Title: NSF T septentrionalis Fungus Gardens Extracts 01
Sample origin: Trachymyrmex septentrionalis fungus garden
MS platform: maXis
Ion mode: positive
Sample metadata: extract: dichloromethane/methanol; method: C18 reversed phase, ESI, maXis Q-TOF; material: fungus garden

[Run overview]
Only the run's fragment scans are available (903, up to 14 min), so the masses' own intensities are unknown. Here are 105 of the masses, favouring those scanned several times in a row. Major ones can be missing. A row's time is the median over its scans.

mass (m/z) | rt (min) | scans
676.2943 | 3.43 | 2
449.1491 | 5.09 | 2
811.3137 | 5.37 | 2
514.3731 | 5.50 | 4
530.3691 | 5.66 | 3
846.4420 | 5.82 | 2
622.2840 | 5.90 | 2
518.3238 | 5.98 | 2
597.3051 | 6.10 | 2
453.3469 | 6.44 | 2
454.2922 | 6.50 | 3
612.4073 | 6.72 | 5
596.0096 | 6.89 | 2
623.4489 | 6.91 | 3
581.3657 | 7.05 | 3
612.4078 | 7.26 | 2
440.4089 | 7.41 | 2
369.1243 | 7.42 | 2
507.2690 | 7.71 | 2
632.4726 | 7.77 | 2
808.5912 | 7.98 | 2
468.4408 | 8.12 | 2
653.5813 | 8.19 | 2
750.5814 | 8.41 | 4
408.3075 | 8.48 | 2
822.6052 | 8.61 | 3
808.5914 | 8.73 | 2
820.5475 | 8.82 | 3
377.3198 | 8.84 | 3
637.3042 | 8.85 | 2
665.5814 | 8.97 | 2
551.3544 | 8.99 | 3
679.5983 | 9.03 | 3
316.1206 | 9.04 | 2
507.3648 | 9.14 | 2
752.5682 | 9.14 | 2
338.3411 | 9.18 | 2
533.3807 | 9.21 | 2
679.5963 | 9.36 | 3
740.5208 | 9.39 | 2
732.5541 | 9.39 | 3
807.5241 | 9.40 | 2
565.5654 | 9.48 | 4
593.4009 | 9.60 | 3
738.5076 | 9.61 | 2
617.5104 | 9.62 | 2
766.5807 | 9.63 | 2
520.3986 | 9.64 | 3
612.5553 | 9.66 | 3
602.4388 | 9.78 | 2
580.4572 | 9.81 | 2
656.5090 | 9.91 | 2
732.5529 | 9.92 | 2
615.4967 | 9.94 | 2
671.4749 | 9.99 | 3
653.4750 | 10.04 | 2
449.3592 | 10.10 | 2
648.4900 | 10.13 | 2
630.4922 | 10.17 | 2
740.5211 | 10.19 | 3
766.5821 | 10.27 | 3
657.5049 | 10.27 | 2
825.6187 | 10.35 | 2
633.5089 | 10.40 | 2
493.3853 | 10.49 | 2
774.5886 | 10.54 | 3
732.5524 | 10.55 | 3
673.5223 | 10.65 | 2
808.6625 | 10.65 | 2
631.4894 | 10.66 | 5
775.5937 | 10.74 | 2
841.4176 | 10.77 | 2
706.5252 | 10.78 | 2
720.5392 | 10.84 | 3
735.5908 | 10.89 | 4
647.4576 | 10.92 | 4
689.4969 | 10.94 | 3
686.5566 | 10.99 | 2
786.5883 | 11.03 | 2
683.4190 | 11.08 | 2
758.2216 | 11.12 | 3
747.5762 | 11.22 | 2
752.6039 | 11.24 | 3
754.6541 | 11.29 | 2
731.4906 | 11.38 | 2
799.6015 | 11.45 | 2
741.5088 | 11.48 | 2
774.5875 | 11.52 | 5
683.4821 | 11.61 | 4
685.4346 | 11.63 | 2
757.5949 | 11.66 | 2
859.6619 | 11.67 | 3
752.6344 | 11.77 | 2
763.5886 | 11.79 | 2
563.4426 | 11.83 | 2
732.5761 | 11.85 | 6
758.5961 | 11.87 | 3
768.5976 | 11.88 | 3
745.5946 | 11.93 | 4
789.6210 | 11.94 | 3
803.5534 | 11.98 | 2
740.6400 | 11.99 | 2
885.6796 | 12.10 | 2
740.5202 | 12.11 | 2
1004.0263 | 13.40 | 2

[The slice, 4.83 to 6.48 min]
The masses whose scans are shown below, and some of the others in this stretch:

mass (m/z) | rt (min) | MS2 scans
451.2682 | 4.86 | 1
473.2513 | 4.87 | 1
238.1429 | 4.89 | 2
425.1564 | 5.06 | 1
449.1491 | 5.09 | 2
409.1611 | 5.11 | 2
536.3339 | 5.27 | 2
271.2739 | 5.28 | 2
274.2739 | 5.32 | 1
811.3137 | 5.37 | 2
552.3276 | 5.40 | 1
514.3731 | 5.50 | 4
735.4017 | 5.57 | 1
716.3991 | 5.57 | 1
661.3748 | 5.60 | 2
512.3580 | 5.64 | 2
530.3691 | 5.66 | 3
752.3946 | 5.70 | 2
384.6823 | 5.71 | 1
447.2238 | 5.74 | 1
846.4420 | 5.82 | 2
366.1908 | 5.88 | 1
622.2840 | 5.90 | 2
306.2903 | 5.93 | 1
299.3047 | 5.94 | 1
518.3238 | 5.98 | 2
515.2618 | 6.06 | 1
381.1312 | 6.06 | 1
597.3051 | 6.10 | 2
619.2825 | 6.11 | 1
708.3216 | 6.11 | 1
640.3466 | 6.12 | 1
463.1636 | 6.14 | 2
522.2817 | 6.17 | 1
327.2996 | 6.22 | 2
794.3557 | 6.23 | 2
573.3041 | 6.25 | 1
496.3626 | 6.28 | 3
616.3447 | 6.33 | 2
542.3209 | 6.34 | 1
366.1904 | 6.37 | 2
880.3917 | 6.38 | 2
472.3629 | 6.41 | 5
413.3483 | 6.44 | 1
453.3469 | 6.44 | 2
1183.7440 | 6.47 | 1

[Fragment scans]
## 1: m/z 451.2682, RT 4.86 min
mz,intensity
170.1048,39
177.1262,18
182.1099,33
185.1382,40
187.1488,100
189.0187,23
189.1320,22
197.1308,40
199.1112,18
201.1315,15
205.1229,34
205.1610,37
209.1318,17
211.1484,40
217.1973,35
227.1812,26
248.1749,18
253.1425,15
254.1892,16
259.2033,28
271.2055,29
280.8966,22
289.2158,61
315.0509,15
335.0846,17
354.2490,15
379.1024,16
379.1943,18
Tentative composition C25H39O7+.

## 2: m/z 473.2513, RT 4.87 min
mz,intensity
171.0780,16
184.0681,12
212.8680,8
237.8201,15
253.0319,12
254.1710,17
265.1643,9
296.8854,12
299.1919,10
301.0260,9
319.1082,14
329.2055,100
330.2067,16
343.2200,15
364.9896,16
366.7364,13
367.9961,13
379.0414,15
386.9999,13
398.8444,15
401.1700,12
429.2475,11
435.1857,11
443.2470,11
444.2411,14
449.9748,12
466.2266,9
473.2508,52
Tentative composition C25H38NaO7+. Another ion of the same compound would help confirm this. Much of the strong signal is not assigned to this ion.

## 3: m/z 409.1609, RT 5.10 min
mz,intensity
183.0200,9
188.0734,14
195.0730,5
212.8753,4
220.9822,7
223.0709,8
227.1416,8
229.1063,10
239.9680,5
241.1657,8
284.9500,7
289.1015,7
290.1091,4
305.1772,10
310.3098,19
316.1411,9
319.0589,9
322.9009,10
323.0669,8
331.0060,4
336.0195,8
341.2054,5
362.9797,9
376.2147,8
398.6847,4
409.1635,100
Tentative composition C22H26NaO6+. Another ion of the same compound would help confirm this.

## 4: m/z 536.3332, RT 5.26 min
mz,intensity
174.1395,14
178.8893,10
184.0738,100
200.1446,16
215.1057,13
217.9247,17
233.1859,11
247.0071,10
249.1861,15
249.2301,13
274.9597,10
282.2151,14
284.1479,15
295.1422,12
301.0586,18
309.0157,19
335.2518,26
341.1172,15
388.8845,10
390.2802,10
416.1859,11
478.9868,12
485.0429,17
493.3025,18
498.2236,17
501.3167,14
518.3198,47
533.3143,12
Tentative composition C26H51NO8P+. A better scan would help confirm this.

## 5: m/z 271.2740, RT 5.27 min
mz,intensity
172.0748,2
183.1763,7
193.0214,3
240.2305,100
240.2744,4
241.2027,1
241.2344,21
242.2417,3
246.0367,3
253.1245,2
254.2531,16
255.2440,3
Composition C16H35N2O+; not identified further. A better scan would help confirm this.

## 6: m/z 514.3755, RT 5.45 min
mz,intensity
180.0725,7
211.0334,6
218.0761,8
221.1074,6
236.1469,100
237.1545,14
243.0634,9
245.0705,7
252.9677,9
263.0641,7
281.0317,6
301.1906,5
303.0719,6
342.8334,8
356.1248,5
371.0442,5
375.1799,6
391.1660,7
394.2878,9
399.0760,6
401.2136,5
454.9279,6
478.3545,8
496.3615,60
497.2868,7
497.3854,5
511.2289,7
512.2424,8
Tentative composition C28H52NO7+. A better scan would help confirm this. Much of the strong signal is not assigned to this ion.

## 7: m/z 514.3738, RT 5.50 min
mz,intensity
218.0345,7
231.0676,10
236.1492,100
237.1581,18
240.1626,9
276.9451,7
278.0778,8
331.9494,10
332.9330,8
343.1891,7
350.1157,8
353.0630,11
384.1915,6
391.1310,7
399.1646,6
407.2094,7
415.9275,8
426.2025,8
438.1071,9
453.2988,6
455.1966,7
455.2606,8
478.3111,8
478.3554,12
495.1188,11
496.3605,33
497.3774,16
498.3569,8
Tentative composition C28H52NO7+. Estimated probability 0.85.
Annotated peaks: 236.1492 C10H22NO5+; 496.3605 C28H50NO6+ (H2O lost)

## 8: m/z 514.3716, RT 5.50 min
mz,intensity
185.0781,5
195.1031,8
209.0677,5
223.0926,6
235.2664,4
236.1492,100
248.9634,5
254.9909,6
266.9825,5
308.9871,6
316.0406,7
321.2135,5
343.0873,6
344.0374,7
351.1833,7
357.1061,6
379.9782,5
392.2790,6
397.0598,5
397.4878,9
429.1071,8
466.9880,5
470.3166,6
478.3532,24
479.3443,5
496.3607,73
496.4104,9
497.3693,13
Tentative composition C28H52NO7+. A better scan would help confirm this. Estimated probability 0.83.
Annotated peaks: 236.1492 C10H22NO5+; 478.3532 C28H48NO5+ (2 H2O lost); 496.3607 C28H50NO6+ (H2O lost); 497.3693 C28H51NO6+•

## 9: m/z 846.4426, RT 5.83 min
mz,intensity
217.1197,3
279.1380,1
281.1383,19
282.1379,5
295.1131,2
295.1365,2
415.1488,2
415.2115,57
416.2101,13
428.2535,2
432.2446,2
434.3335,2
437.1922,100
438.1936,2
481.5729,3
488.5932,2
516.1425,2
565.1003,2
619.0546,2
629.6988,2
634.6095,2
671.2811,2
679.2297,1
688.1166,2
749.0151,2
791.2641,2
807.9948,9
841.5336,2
Tentative composition C48H64NO12+. Another ion of the same compound would help confirm this.

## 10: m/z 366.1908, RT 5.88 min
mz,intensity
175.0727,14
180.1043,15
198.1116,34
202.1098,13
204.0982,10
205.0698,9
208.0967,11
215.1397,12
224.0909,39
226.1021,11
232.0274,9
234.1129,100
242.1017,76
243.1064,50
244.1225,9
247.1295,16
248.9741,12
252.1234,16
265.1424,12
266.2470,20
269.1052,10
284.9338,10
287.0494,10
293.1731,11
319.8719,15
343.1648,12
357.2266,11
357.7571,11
Likely formula C19H27NO6 ([M+H]+, ion C19H28NO6+). Estimated probability 0.80.
Annotated peaks: 198.1116 C10H16NO3+; 205.0698 C8H13O6+; 208.0967 C11H14NO3+; 224.0909 C11H14NO4+; 234.1129 C13H16NO3+; 242.1017 C11H16NO5+; 252.1234 C13H18NO4+; 265.1424 C15H21O4+; 269.1052 C16H15NO3+•; 293.1731 C17H25O4+ (C2H3NO2 lost)

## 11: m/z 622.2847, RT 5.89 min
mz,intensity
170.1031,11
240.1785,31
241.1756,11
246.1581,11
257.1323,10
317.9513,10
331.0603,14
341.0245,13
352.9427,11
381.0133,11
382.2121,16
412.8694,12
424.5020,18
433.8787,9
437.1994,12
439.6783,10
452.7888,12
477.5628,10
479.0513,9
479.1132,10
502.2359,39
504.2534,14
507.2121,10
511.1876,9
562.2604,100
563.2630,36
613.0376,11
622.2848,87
Tentative composition C29H45NNaO12+. A better scan would help confirm this. Estimated probability 0.71.
Annotated peaks: 257.1323 C20H17+; 331.0603 C20H11O5+; 382.2121 C22H31NaO4+•; 479.1132 C20H24NaO12+; 562.2604 C27H41NNaO10+ (C2H4O2 lost); 622.2848 C29H45NNaO12+ (precursor)

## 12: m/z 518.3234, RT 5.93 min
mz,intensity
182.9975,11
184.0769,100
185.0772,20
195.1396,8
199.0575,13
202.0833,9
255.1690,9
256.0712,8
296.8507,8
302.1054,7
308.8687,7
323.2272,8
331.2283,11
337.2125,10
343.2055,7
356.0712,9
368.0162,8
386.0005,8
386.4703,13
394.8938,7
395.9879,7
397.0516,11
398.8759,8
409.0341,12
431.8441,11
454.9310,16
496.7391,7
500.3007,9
Composition C26H49NO7P+; not identified further. A better scan would help confirm this.

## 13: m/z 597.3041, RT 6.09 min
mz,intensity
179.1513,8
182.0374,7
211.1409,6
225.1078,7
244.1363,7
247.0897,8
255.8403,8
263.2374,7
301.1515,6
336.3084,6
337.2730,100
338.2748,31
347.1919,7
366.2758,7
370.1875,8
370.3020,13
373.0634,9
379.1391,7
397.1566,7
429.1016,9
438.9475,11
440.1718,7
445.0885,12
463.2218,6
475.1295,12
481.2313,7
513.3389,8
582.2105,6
Tentative composition C27H50O12P+. A better scan would help confirm this. Estimated probability 0.80.
Annotated peaks: 263.2374 C18H31O+; 337.2730 C21H37O3+; 463.2218 C25H36O6P+

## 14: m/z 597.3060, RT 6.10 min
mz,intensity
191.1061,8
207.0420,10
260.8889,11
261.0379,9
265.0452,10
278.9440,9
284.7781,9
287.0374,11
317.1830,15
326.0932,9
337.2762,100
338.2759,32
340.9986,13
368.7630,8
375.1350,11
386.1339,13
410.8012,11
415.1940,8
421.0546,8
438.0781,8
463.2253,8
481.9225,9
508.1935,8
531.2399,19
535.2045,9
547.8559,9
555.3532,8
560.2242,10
Tentative composition C27H50O12P+. A better scan would help confirm this.

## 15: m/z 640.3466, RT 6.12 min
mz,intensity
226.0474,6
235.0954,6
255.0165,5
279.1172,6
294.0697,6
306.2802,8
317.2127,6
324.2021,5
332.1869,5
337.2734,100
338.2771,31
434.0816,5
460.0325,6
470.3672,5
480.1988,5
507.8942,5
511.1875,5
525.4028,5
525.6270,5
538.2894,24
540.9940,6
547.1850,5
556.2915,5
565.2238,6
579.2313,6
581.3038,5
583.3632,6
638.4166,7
Composition C29H55NO12P+; not identified further. A better scan would help confirm this. Estimated probability 0.91.
Annotated peaks: 226.0474 C6H13NO6P+; 235.0954 C13H15O4+; 279.1172 C22H15+; 306.2802 C20H36NO+; 324.2021 C14H30NO7+; 332.1869 C19H26NO4+; 337.2734 C21H37O3+; 480.1988 C20H35NO10P+

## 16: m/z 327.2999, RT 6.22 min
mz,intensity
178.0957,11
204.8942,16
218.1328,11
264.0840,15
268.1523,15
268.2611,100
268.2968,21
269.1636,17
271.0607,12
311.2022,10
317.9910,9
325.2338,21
Tentative composition C19H39N2O2+. A better scan would help confirm this. Much of the strong signal is not assigned to this ion.

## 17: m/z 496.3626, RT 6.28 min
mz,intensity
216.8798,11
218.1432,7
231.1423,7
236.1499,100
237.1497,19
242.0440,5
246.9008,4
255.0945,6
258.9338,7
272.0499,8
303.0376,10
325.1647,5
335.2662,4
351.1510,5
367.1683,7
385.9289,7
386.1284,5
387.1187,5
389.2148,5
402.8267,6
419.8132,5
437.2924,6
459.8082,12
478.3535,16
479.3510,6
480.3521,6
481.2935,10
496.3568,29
Tentative composition C28H50NO6+. Estimated probability 0.83.
Annotated peaks: 236.1499 C10H22NO5+; 325.1647 C17H25O6+; 478.3535 C28H48NO5+ (H2O lost)

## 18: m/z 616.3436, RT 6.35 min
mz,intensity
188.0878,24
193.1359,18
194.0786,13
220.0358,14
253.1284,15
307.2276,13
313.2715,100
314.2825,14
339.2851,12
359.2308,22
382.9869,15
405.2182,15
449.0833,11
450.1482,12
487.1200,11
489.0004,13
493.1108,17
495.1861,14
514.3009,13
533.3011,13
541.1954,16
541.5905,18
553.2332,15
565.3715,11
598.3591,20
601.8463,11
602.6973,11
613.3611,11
Tentative composition C27H55NO12P+. A better scan would help confirm this.

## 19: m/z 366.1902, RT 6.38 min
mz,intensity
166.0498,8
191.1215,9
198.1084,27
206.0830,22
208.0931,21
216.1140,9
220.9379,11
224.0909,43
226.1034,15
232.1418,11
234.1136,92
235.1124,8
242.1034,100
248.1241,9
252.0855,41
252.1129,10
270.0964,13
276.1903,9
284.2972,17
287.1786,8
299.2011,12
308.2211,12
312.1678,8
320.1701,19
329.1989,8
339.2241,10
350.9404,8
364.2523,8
Tentative composition C19H28NO6+. A better scan would help confirm this.

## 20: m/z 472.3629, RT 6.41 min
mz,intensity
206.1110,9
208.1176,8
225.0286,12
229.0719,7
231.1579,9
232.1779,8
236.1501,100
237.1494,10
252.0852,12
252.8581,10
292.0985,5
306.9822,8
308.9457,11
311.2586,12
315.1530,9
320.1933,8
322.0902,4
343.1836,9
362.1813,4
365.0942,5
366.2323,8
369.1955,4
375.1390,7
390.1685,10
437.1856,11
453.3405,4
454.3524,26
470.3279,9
Tentative composition C26H50NO6+. Estimated probability 0.84.
Annotated peaks: 208.1176 C8H18NO5+; 231.1579 C12H23O4+; 236.1501 C10H22NO5+; 237.1494 C14H21O3+; 311.2586 C19H35O3+; 454.3524 C26H48NO5+ (H2O lost)

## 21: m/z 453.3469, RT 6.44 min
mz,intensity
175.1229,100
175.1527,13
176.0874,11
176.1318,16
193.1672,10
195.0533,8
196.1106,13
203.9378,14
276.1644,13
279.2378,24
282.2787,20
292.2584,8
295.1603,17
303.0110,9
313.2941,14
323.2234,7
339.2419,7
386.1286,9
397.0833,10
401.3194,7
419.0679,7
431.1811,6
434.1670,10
Tentative composition C29H45N2O2+.

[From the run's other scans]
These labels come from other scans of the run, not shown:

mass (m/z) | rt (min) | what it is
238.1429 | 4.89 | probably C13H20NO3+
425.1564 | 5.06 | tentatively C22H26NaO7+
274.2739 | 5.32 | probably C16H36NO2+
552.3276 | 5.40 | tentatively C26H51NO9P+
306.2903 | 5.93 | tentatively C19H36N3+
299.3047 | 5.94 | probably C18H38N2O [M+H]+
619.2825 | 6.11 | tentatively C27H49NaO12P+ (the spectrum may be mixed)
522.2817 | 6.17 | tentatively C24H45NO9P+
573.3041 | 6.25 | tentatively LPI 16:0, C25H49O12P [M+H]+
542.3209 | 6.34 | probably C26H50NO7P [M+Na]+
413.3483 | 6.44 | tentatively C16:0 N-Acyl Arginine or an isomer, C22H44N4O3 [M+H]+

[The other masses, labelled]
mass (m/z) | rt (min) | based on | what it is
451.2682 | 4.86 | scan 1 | tentatively C25H39O7+
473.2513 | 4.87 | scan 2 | tentatively C25H38NaO7+ (the spectrum may be mixed)
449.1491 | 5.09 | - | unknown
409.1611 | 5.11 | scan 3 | tentatively C22H26NaO6+
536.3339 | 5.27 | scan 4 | tentatively C26H51NO8P+
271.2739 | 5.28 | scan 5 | probably C16H35N2O+
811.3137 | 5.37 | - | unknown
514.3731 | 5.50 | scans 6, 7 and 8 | tentatively C28H52NO7+ (the spectrum may be mixed)
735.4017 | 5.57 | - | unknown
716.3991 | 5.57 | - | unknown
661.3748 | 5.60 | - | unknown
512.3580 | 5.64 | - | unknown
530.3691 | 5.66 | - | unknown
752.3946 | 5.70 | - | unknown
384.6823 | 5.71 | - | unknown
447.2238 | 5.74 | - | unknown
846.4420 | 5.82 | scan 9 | tentatively C48H64NO12+
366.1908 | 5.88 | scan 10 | probably C19H27NO6 [M+H]+
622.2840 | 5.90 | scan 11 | tentatively C29H45NNaO12+
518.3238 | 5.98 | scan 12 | probably C26H49NO7P+
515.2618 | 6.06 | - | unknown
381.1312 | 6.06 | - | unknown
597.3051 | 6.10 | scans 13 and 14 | tentatively C27H50O12P+
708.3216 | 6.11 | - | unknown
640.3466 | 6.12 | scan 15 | probably C29H55NO12P+
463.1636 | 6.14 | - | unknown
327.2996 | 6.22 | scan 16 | tentatively C19H39N2O2+ (the spectrum may be mixed)
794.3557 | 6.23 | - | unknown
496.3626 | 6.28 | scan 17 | tentatively C28H50NO6+
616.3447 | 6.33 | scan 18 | tentatively C27H55NO12P+
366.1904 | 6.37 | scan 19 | tentatively C19H28NO6+
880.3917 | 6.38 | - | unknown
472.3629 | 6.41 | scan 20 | tentatively C26H50NO6+
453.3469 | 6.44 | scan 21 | tentatively C29H45N2O2+
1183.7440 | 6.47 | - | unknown